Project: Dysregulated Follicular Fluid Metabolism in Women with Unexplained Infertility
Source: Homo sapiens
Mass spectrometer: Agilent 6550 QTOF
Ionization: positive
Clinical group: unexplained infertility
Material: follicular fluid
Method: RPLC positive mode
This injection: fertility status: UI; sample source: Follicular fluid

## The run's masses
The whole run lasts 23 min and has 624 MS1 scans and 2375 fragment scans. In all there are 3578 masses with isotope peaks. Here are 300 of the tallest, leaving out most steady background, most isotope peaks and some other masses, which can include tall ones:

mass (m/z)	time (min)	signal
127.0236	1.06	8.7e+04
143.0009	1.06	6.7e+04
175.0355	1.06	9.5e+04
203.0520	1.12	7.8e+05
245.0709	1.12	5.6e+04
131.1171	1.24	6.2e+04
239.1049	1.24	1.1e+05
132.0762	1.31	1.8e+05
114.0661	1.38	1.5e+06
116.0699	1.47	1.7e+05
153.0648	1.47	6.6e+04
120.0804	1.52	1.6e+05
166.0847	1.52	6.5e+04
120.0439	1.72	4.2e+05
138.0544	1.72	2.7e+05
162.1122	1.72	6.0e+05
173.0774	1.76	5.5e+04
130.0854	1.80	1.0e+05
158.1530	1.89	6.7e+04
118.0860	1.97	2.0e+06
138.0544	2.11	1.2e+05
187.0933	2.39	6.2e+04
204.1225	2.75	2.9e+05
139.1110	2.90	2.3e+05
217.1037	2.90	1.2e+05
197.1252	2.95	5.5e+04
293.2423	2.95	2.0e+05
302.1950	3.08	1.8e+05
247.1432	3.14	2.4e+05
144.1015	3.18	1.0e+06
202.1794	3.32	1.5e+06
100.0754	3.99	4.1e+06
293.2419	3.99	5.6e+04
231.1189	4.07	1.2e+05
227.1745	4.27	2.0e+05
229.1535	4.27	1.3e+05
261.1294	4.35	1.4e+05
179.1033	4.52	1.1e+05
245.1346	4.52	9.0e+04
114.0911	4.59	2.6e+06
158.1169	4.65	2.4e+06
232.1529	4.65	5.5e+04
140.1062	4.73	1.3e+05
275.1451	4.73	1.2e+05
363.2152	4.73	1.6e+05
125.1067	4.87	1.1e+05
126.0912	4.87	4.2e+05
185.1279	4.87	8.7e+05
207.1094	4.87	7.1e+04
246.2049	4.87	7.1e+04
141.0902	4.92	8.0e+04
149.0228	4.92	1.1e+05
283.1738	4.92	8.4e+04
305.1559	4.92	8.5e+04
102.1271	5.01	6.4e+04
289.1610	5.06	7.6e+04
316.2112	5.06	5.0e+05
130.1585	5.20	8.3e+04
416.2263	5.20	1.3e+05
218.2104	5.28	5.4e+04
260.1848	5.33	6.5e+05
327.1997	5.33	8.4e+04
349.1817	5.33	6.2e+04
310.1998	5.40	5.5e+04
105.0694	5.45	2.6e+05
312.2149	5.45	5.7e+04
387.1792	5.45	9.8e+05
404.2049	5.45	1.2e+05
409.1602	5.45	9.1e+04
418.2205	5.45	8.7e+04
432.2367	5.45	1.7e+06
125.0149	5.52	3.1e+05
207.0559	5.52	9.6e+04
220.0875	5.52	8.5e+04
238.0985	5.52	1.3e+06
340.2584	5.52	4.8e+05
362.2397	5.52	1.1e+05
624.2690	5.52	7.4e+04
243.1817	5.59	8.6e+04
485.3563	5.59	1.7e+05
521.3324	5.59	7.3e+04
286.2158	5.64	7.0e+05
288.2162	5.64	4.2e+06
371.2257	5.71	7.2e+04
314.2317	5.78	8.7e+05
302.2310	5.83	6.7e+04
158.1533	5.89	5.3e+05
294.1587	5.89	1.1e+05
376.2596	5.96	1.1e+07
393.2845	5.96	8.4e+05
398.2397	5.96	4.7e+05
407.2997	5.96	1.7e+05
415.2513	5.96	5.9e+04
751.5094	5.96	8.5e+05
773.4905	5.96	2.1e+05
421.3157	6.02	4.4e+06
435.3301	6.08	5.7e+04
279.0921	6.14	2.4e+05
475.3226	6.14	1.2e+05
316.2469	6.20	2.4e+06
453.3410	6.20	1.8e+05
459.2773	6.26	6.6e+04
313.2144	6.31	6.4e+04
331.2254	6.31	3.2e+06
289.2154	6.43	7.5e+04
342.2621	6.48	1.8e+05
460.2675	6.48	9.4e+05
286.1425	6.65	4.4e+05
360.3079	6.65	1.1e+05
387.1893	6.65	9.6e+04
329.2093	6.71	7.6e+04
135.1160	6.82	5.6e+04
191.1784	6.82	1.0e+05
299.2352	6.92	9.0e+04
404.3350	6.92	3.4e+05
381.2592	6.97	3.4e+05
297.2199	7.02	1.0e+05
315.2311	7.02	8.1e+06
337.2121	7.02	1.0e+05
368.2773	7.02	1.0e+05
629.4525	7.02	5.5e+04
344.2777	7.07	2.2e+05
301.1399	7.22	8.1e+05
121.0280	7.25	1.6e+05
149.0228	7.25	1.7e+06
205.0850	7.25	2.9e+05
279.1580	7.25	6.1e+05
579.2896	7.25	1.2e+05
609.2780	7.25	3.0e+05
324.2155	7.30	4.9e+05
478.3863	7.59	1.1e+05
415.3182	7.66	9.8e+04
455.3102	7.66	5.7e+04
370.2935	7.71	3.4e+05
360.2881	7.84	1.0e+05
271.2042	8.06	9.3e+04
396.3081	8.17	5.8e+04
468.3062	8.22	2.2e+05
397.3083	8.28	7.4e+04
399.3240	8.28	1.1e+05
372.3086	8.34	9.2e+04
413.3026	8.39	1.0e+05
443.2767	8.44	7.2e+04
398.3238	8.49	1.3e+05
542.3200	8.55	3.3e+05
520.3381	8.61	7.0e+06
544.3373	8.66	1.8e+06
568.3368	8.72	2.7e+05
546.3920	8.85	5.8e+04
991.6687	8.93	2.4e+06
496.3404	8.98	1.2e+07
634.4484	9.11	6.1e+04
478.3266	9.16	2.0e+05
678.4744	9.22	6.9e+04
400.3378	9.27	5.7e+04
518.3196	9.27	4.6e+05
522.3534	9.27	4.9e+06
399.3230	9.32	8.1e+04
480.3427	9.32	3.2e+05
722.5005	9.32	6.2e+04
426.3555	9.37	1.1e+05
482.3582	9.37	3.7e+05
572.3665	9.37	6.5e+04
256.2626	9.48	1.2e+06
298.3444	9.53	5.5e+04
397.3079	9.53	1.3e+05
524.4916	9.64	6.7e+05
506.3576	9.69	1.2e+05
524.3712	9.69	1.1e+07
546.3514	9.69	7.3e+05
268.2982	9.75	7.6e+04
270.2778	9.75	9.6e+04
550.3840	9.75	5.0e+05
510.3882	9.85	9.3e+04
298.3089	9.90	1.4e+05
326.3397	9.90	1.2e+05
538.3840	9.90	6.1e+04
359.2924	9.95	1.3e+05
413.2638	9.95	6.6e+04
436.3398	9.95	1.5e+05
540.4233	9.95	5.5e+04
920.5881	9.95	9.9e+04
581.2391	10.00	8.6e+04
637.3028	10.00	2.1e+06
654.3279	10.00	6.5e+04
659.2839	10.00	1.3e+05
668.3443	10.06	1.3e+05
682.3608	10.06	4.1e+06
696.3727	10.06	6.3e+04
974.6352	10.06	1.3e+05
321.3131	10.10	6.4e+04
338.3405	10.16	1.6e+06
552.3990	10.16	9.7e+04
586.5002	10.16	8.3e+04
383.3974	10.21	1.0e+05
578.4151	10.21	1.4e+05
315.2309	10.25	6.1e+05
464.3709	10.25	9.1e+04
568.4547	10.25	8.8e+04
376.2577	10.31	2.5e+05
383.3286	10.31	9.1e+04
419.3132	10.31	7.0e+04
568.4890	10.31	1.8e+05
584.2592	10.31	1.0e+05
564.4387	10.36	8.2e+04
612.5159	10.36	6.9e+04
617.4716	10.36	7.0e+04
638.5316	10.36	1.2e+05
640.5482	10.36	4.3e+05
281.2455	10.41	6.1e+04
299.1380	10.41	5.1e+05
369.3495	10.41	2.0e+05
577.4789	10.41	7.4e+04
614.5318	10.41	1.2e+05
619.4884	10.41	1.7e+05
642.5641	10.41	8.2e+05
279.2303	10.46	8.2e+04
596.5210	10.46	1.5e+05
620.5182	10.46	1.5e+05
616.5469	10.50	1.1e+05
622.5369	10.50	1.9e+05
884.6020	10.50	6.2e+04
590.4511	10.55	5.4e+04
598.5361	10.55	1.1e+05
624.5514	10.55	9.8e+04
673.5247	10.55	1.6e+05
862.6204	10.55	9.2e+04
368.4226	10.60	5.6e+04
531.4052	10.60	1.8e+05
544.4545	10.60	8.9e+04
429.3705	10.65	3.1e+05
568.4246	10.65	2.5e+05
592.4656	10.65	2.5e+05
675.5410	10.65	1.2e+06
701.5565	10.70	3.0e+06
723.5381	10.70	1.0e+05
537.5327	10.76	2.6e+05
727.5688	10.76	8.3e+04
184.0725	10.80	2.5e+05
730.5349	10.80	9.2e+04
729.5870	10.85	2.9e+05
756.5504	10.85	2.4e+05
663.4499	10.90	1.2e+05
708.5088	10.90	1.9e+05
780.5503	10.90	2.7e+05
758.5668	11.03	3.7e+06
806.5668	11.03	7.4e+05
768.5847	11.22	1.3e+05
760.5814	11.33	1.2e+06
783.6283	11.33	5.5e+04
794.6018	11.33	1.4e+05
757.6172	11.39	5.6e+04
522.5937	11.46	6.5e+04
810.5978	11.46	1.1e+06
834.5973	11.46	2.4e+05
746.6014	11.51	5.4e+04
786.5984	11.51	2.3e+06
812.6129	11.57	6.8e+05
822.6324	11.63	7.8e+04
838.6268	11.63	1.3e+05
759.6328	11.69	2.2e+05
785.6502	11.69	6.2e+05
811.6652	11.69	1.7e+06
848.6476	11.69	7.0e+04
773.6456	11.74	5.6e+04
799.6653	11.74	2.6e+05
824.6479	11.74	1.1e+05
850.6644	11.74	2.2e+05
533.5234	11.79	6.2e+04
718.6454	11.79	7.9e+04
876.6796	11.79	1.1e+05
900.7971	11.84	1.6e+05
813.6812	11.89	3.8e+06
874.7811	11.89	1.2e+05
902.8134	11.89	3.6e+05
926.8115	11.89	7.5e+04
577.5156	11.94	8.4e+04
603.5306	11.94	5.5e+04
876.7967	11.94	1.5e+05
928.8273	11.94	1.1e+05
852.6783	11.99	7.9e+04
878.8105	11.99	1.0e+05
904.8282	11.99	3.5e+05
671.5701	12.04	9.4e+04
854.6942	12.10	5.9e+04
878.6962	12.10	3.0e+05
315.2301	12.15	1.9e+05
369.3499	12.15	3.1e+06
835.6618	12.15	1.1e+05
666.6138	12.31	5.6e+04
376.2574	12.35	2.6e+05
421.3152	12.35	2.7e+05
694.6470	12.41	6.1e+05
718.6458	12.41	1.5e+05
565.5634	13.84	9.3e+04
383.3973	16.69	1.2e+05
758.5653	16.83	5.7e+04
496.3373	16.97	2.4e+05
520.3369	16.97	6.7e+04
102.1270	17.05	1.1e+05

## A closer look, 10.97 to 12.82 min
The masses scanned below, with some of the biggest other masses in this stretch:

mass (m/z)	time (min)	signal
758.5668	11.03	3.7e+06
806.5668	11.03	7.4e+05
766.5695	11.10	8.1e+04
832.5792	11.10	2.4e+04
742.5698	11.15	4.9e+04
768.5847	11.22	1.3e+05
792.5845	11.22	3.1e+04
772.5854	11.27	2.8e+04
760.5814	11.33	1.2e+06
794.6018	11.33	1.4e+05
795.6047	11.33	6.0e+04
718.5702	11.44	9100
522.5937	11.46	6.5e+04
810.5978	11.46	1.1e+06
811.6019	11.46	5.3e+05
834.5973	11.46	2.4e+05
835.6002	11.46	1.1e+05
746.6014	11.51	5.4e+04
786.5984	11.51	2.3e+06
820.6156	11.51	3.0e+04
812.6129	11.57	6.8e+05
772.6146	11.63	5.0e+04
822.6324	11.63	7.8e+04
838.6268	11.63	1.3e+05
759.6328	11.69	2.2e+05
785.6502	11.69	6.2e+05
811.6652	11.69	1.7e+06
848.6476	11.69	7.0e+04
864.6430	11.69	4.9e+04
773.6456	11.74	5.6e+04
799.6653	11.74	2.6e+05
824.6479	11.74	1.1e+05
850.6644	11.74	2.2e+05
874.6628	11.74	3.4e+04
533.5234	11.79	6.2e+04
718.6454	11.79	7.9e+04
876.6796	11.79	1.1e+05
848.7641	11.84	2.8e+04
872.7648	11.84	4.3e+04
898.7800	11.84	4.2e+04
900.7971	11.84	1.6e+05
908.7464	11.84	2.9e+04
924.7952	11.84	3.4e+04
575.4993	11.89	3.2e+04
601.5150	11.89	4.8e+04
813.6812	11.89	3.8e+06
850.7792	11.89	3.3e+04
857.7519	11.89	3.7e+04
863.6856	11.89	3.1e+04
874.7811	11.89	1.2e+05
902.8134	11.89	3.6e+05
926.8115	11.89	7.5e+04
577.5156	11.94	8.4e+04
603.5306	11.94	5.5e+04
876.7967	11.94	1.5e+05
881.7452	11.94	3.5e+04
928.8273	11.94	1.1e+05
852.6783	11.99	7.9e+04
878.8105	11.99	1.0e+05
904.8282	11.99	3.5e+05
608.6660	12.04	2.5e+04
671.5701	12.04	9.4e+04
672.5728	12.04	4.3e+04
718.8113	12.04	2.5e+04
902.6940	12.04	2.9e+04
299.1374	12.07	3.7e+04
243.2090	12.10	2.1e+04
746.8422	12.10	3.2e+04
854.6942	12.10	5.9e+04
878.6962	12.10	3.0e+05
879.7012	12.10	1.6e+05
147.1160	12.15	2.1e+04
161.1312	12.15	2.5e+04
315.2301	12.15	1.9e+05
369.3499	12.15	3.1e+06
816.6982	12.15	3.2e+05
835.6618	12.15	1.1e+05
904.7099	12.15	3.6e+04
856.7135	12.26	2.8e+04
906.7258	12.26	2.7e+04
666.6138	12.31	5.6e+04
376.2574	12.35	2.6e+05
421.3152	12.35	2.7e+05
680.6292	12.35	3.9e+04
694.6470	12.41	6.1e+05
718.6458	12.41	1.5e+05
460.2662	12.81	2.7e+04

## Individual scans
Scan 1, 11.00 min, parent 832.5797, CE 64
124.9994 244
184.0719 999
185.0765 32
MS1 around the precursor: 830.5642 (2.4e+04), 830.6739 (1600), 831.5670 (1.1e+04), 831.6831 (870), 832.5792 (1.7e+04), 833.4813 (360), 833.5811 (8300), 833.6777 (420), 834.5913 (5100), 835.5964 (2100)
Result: Fragments are those of a phosphatidylcholine. Mass fits PC 40:7, C48H82NO8P, as [M+H]+.
Peaks: 124.9994: C2H6O4P+; 184.0719: C5H15NO4P+

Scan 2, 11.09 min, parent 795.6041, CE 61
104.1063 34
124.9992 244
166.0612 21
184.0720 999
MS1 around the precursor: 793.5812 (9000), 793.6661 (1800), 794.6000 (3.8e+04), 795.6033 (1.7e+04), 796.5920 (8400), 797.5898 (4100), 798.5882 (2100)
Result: Likely the lipid PC O-38:5 (C46H84NO7P, [M+H]+). What was isolated is the M+1 isotope of that ion.

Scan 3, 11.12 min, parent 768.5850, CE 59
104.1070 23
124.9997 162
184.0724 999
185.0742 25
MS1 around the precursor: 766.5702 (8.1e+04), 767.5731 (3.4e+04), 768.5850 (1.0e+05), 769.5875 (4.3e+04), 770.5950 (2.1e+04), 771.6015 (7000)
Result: [M+H]+ of PC O-36:4, C44H82NO7P (rule-based lipid annotation).
Peaks: 124.9997: C2H6O4P+; 184.0724: C5H15NO4P+

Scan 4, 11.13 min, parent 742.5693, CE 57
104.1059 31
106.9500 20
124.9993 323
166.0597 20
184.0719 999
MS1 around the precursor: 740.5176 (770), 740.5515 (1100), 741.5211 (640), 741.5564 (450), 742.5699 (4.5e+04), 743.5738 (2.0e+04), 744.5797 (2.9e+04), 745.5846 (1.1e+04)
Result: [M+H]+ of PC O-34:3, C42H80NO7P (rule-based lipid annotation).
Peaks: 124.9993: C2H6O4P+; 184.0719: C5H15NO4P+

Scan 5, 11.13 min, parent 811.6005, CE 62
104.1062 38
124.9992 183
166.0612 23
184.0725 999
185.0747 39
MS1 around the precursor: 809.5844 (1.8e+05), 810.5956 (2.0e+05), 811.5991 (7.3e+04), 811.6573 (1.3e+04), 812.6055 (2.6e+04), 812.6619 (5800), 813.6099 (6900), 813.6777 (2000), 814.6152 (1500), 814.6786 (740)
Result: Lipid PC 38:4 (C46H84NO8P, [M+H]+); chains and positions are not fixed. What was isolated is the M+1 isotope of that ion.

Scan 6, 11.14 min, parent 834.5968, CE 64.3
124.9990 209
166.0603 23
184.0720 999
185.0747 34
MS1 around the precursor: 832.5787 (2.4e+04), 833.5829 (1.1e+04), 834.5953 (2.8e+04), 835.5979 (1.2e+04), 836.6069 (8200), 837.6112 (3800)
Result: [M+H]+ of PC 40:6, C48H84NO8P (rule-based lipid annotation).
Peaks: 124.9990: C2H6O4P+; 184.0720: C5H15NO4P+

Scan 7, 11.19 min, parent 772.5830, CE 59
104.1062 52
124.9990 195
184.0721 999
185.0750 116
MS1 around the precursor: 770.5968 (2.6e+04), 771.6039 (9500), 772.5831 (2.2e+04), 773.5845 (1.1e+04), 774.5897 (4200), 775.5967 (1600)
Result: Composition C43H83NO8P+; not identified further.
Peaks: 104.1062: C5H14NO+; 124.9990: C2H6O4P+; 184.0721: C5H15NO4P+

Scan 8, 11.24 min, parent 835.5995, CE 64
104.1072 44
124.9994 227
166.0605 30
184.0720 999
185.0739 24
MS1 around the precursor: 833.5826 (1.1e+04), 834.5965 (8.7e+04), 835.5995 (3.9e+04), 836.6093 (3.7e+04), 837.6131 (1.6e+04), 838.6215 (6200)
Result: Likely the lipid PC 40:6 (C48H84NO8P, [M+H]+). What was isolated is the M+1 isotope of that ion.

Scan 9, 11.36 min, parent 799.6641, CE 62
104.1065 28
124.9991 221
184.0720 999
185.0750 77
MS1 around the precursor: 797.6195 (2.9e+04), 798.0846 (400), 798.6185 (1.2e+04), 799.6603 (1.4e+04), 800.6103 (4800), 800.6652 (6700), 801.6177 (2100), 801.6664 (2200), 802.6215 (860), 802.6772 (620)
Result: [M+H]+ of SM 41:2;O2, C46H91N2O6P (rule-based lipid annotation). Only the total of carbons and double bonds is known.
Peaks: 124.9991: C2H6O4P+; 184.0720: C5H15NO4P+

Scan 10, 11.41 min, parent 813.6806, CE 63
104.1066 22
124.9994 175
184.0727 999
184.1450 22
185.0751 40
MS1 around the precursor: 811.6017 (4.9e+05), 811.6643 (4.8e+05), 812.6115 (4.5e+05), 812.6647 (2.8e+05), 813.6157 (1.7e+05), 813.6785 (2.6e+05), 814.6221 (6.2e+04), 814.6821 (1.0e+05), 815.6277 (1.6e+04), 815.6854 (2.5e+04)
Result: [M+H]+ of SM 42:2;O2, C47H93N2O6P (rule-based lipid annotation).
Peaks: 124.9994: C2H6O4P+; 184.0727: C5H15NO4P+

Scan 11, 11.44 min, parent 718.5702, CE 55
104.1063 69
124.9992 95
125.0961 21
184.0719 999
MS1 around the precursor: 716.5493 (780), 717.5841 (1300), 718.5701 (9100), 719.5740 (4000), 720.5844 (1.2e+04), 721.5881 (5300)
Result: ether phosphatidylcholine; PC O-32:1; C40H80NO7P; [M+H]+.
Peaks: 104.1063: C5H14NO+; 124.9992: C2H6O4P+; 184.0719: C5H15NO4P+

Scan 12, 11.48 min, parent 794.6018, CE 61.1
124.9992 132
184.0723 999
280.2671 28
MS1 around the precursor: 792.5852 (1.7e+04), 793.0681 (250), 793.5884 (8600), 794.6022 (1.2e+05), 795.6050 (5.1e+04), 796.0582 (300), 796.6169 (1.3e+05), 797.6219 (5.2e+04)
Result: Lipid: PC O-38:5 (C46H84NO7P, [M+H]+).
Peaks: 124.9992: C2H6O4P+; 184.0723: C5H15NO4P+

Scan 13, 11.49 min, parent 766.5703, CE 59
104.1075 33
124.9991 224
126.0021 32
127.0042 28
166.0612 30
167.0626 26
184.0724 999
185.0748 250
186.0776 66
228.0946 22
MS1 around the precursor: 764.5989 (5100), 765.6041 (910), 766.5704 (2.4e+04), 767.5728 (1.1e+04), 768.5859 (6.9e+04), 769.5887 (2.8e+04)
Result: Composition C44H81NO7P+; not identified further.
Peaks: 124.9991: C2H6O4P+; 184.0724: C5H15NO4P+

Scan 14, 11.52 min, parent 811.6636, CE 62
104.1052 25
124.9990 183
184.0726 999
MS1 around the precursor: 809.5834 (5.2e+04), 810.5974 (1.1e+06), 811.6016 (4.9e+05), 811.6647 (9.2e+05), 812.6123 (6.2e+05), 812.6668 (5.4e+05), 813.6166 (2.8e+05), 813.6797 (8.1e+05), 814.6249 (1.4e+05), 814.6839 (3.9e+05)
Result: [M+H]+ of SM 42:3;O2, C47H91N2O6P (rule-based lipid annotation).
Peaks: 124.9990: C2H6O4P+; 184.0726: C5H15NO4P+

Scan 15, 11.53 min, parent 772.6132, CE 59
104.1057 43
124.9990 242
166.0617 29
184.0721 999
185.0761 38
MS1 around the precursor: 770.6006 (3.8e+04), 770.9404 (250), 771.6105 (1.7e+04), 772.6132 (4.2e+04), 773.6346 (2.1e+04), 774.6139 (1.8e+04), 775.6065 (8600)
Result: ether phosphatidylcholine; PC O-36:2; C44H86NO7P; [M+H]+.
Peaks: 104.1057: C5H14NO+; 124.9990: C2H6O4P+; 184.0721: C5H15NO4P+

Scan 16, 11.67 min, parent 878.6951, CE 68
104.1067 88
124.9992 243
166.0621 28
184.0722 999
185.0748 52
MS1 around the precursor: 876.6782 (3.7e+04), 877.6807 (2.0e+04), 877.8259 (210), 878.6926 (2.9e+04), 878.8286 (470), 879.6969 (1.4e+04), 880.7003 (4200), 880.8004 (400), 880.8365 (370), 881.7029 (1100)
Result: Level 3: PC O-44:5 | C52H96NO7P | [M+H]+.
Peaks: 104.1067: C5H14NO+; 124.9992: C2H6O4P+; 184.0722: C5H15NO4P+

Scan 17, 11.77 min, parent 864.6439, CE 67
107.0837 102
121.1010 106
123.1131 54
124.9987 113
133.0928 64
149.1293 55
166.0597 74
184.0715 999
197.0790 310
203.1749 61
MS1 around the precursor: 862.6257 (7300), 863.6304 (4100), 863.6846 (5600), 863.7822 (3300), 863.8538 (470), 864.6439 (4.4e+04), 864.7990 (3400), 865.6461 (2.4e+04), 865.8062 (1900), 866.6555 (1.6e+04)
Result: [M+H]+ of PC 42:5, C50H90NO8P (rule-based lipid annotation).
Peaks: 121.1010: C9H13+; 124.9987: C2H6O4P+; 184.0715: C5H15NO4P+; 197.0790: C10H13O4+

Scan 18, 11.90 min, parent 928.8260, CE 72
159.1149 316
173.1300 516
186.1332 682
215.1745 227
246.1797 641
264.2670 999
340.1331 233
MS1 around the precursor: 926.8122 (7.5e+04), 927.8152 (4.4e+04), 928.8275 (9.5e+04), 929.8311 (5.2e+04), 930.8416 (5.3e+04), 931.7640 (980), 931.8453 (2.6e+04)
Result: Composition C59H110NO6+; not identified further. This scan alone may not settle the call. Much of the strong signal is not assigned to this ion.

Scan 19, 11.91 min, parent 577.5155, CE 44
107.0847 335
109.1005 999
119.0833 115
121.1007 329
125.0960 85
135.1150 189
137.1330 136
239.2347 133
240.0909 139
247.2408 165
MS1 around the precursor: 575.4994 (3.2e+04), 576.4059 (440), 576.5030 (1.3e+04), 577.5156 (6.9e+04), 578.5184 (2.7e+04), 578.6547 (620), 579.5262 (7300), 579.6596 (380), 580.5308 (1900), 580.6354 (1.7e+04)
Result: Ion formula probably C37H69O4+.
Peaks: 107.0847: C8H11+; 109.1005: C8H13+; 121.1007: C9H13+; 125.0960: C8H13O+; 239.2347: C16H31O+; 247.2408: C18H31+

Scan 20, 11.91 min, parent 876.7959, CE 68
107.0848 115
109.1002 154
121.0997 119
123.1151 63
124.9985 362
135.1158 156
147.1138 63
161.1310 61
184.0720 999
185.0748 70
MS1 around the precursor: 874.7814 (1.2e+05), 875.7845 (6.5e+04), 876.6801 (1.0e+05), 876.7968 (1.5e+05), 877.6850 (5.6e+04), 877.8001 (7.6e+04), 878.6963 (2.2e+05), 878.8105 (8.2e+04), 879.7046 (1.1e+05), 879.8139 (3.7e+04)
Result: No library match. Formula: undetermined. Fragments with one fitting formula: 161.1310 C12H17+, 135.1158 C10H15+, 109.1002 C8H13+, 107.0848 C8H11+.

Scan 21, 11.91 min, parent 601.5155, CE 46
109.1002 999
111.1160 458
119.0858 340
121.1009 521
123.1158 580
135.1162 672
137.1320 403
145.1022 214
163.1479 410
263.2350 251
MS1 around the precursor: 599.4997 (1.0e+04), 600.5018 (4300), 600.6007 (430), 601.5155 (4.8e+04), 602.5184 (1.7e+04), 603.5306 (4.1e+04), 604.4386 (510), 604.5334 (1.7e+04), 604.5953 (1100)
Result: Ion formula probably C39H69O4+.
Peaks: 109.1002: C8H13+; 111.1160: C8H15+; 119.0858: C9H11+; 121.1009: C9H13+; 123.1158: C9H15+; 135.1162: C10H15+; 137.1320: C10H17+; 163.1479: C12H19+; 263.2350: C18H31O+

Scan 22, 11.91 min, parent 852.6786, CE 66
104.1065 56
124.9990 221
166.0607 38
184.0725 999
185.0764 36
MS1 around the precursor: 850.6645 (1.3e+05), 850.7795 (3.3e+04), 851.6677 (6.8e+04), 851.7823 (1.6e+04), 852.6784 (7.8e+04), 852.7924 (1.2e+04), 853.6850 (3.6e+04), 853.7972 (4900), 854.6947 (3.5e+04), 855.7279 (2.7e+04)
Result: [M+H]+ of PC O-42:4, C50H94NO7P (rule-based lipid annotation).
Peaks: 104.1065: C5H14NO+; 124.9990: C2H6O4P+; 184.0725: C5H15NO4P+

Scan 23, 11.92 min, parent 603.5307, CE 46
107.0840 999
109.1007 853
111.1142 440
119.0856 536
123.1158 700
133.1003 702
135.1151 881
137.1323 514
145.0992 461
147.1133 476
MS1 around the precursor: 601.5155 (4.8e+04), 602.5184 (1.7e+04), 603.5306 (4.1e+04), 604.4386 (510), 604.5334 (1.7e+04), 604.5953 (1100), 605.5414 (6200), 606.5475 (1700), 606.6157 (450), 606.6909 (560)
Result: Ion formula probably C39H71O4+.
Peaks: 107.0840: C8H11+; 109.1007: C8H13+; 119.0856: C9H11+; 123.1158: C9H15+; 133.1003: C10H13+; 135.1151: C10H15+; 137.1323: C10H17+

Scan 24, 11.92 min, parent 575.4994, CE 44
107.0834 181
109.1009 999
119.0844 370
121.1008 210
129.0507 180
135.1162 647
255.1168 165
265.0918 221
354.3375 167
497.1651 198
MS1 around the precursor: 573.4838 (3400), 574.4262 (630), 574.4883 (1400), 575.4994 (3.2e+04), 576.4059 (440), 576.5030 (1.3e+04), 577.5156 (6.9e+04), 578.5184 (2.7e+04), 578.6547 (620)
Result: Ion formula probably C37H67O4+. This scan alone may not settle the call.
Peaks: 109.1009: C8H13+; 119.0844: C9H11+; 121.1008: C9H13+; 135.1162: C10H15+

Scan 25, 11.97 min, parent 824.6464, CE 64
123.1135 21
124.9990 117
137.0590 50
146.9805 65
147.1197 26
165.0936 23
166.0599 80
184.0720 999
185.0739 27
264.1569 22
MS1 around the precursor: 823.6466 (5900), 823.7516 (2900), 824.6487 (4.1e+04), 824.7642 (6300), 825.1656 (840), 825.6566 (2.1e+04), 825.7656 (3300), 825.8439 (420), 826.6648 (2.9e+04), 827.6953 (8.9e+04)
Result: Likely the lipid PC O-40:4 (C48H90NO7P, [M+H]+).
Peaks: 124.9990: C2H6O4P+; 137.0590: C8H9O2+; 184.0720: C5H15NO4P+

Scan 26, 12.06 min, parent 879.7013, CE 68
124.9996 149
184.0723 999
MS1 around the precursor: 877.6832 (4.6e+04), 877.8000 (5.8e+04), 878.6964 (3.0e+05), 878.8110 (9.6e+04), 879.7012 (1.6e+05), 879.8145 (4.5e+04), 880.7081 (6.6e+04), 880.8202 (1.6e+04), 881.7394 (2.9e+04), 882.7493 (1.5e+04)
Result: A weak lead: PC O-44:5, C52H96NO7P, [M+H]+. What was isolated is the M+1 isotope of that ion.

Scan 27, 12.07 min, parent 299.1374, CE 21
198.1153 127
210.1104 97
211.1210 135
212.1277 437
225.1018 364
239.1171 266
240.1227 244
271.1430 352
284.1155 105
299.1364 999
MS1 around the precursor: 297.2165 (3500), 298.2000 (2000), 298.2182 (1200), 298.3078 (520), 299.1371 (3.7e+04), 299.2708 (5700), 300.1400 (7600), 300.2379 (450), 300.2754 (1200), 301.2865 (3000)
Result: Ion formula probably C17H19N2O3+.

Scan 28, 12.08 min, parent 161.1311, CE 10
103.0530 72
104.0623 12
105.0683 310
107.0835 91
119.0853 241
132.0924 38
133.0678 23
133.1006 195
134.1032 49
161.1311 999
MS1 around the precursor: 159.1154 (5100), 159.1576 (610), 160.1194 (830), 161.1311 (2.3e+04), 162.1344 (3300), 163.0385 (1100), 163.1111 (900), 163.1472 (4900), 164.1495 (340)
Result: Composition C12H17+; not identified further. May be an in-source fragment.
Peaks: 103.0530: C8H7+ (C4H10 lost); 105.0683: C8H9+ (C4H8 lost); 119.0853: C9H11+ (C3H6 lost); 132.0924: C10H12+•; 133.1006: C10H13+ (C2H4 lost); 161.1311: C12H17+ precursor

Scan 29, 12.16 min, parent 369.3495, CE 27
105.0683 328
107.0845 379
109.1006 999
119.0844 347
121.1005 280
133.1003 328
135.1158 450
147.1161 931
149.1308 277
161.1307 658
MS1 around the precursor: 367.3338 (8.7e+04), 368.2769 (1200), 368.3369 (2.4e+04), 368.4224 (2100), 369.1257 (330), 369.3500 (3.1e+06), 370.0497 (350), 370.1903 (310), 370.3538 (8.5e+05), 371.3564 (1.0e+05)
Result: Likely formula C27H48O2 ([M+H-2H2O]+, ion C27H45+). Class: Steroids and steroid derivatives.
Candidates for C27H48O2 [M+H-2H2O]+, with the chance of each: 5-beta-cholestan-3-beta,6-beta-diol, CC(C)CCCC(C)C1CCC2C3CC(O)C4CC(O)CCC4(C)C3CCC12C, p=0.13; CC(C)CCCC(C)C1CCC2C3CCC4CC(O)CC(O)C4(C)C3CCC12C, p=0.06; 5beta-cholestane-3alpha,7alpha-diol, CC(C)CCCC(C)C1CCC2C3C(O)CC4CC(O)CCC4(C)C3CCC12C, p=0.05; 5alpha-Hydroxycholesterol, CC(C)CCCC(C)C1CCC2C3CCC4(O)CC(O)CCC4(C)C3CCC12C, p=0.05; something else, p=0.71
Peaks: 105.0683: C8H9+; 107.0845: C8H11+; 109.1006: C8H13+; 119.0844: C9H11+; 121.1005: C9H13+; 133.1003: C10H13+; 135.1158: C10H15+; 147.1161: C11H15+; 149.1308: C11H17+; 161.1307: C12H17+

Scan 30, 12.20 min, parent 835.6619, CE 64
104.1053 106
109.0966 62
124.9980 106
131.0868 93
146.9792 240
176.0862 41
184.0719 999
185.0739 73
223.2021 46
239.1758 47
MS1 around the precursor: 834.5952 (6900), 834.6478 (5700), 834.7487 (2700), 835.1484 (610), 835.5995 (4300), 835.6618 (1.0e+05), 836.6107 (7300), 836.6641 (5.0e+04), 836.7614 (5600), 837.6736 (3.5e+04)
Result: Composition C47H93N2NaO6P+; not identified further. Another ion of the same compound would help confirm this.
Peaks: 124.9980: C4HN2O3+; 223.2021: C13H28NaO+

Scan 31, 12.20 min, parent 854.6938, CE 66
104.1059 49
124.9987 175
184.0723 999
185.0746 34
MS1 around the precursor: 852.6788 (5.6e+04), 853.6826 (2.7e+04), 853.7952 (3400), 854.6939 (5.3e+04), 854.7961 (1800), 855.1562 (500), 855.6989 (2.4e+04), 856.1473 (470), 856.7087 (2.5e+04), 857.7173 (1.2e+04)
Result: Lipid: PC O-42:3 (C50H96NO7P, [M+H]+).
Peaks: 104.1059: C5H14NO+; 124.9987: C2H6O4P+; 184.0723: C5H15NO4P+

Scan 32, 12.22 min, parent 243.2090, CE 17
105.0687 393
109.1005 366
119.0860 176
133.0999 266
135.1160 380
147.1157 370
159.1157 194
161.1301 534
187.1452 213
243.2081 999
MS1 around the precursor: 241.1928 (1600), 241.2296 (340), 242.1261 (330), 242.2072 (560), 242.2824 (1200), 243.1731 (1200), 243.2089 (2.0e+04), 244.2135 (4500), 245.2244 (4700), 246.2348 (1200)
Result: Composition C18H27+; not identified further.
Peaks: 105.0687: C8H9+; 109.1005: C8H13+; 133.0999: C10H13+; 135.1160: C10H15+; 147.1157: C11H15+ (C7H12 lost); 159.1157: C12H15+ (C6H12 lost); 243.2081: C18H27+ precursor

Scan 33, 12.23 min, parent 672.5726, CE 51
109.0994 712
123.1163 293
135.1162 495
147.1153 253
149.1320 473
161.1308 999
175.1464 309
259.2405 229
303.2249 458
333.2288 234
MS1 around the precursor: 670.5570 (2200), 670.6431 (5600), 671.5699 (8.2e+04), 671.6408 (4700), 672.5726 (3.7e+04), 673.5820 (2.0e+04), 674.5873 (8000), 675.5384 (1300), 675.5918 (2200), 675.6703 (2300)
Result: Ion formula probably C39H78NO7+.
Peaks: 123.1163: C9H15+; 135.1162: C10H15+; 147.1153: C11H15+; 149.1320: C11H17+; 161.1308: C12H17+; 175.1464: C13H19+; 259.2405: C19H31+; 333.2288: C20H31NO3+•

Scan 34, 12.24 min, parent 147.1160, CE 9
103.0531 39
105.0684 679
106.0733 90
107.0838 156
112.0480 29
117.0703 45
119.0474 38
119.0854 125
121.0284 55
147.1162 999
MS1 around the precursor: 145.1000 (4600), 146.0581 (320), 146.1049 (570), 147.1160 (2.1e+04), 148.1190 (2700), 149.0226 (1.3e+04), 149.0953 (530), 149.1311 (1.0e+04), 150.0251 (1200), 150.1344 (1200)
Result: Elutes with scan 29, whose fragments include this mass, so it may be a piece broken off in the ion source. Going by this scan only: Composition C11H15+; not identified further. May be an in-source fragment.
Peaks: 103.0531: C8H7+ (C3H8 lost); 105.0684: C8H9+ (C3H6 lost); 119.0854: C9H11+ (C2H4 lost); 147.1162: C11H15+ precursor

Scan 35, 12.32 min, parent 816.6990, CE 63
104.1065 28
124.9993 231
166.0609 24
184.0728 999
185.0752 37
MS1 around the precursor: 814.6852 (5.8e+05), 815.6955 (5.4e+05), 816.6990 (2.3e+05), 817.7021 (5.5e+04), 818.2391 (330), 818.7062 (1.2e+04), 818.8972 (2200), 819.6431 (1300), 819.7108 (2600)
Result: Likely the lipid SM 42:1;O2 (C47H95N2O6P, [M+H]+). What was isolated is the M+1 isotope of that ion.

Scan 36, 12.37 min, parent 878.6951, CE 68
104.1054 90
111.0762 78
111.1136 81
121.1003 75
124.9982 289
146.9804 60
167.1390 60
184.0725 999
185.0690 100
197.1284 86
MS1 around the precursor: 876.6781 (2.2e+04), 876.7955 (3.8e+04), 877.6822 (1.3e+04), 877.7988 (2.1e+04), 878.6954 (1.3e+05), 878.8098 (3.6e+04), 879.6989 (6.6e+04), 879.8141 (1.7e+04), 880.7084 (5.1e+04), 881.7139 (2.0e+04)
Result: Ion formula probably C50H98NNaO7P+. Another ion of the same compound would help confirm this.
Peaks: 104.1054: C5H14NO+; 121.1003: C9H13+; 146.9804: C2H5NaO4P+; 167.1390: C9H20NaO+

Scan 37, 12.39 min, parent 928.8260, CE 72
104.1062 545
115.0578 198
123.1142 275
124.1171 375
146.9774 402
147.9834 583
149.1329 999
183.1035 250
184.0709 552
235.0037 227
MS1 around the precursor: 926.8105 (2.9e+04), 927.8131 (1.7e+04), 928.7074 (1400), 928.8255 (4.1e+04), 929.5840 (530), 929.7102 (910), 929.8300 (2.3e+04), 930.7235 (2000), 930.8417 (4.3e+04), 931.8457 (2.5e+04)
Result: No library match. Formula: undetermined. Fragments with one fitting formula: 104.1062 C5H14NO+.

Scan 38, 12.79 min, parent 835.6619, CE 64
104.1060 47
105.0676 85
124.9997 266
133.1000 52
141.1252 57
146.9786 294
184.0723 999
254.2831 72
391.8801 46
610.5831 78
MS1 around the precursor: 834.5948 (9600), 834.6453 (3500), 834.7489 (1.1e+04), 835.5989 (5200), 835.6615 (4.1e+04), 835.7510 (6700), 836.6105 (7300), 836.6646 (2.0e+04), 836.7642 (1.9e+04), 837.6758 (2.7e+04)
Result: Composition C47H93N2NaO6P+; not identified further. Another ion of the same compound would help confirm this.
Peaks: 104.1060: C5H14NO+; 133.1000: C10H13+; 254.2831: C17H36N+

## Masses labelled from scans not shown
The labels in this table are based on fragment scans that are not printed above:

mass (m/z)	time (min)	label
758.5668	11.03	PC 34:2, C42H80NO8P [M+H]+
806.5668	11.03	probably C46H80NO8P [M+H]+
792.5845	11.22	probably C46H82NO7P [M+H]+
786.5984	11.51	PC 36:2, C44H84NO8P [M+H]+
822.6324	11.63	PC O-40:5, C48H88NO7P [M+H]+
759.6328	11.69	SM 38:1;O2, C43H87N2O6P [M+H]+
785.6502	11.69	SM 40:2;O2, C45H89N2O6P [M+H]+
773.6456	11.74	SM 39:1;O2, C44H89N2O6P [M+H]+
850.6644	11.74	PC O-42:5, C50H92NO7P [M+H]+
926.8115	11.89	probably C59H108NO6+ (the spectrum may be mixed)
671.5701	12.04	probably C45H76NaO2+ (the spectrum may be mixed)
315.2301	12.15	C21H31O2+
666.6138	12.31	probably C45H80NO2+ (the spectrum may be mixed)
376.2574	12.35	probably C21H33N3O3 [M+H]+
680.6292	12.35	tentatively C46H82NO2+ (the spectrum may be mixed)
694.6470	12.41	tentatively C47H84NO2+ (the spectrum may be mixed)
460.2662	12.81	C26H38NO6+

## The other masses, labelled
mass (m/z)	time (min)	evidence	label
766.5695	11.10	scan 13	C44H81NO7P+
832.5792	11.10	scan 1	PC 40:7, C48H82NO8P [M+H]+
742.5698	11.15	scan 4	PC O-34:3, C42H80NO7P [M+H]+
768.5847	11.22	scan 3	PC O-36:4, C44H82NO7P [M+H]+
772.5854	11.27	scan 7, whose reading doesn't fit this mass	not assigned
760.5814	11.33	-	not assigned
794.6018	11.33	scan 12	PC O-38:5, C46H84NO7P [M+H]+
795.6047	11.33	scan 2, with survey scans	probably an isotope peak of 794.6018
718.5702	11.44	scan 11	PC O-32:1, C40H80NO7P [M+H]+
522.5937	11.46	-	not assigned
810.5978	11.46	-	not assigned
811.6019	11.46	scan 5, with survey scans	probably an isotope peak of 810.5978
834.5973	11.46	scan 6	PC 40:6, C48H84NO8P [M+H]+
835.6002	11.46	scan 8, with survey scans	probably an isotope peak of 834.5973
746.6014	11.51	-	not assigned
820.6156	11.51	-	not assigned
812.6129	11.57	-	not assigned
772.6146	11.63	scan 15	PC O-36:2, C44H86NO7P [M+H]+
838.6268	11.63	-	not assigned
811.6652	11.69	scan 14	SM 42:3;O2, C47H91N2O6P [M+H]+
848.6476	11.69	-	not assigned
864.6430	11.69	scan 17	PC 42:5, C50H90NO8P [M+H]+
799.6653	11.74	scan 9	SM 41:2;O2, C46H91N2O6P [M+H]+
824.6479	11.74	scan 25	likely PC O-40:4, C48H90NO7P [M+H]+
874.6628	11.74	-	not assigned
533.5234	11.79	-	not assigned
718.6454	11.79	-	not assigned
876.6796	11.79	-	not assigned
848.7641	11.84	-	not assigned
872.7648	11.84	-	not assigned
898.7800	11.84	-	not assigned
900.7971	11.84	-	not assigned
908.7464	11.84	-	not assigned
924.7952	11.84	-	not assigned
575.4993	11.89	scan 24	tentatively C37H67O4+
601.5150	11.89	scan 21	tentatively C39H69O4+
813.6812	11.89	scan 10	SM 42:2;O2, C47H93N2O6P [M+H]+
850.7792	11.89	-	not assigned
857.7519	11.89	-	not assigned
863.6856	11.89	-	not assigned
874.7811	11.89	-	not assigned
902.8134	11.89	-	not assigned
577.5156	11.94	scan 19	tentatively C37H69O4+
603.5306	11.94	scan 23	tentatively C39H71O4+
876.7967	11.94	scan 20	not assigned
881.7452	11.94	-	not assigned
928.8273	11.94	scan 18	probably C59H110NO6+ (the spectrum may be mixed)
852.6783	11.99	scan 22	PC O-42:4, C50H94NO7P [M+H]+
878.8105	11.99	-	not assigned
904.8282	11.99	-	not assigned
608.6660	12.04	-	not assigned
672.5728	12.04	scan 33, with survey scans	probably an isotope peak of 671.5701, and not the ion that its scan alone suggests
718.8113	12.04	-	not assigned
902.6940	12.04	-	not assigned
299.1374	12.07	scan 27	tentatively C17H19N2O3+
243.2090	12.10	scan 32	C18H27+
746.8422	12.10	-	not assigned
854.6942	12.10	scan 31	PC O-42:3, C50H96NO7P [M+H]+
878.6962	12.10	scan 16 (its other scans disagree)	PC O-44:5, C52H96NO7P [M+H]+
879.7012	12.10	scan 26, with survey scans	probably an isotope peak of 878.6962
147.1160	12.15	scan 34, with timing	C11H15+, probably an in-source fragment of the molecule that gives 369.3499 (C27H48O2)
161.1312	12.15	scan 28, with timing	C12H17+, probably an in-source fragment of the molecule that gives 369.3499 (C27H48O2)
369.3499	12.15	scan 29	probably C27H48O2 [M+H-2H2O]+
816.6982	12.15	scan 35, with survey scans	probably an isotope peak of 813.6812
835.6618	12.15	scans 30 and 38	probably C47H93N2NaO6P+
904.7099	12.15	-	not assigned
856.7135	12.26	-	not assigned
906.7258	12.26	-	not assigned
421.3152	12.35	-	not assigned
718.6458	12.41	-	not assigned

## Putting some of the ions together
- At 12.15 min, 3 masses probably come from one molecule, C27H48O2: 369.3499 [M+H-2H2O]+, 147.1160 fragment and 161.1312 fragment.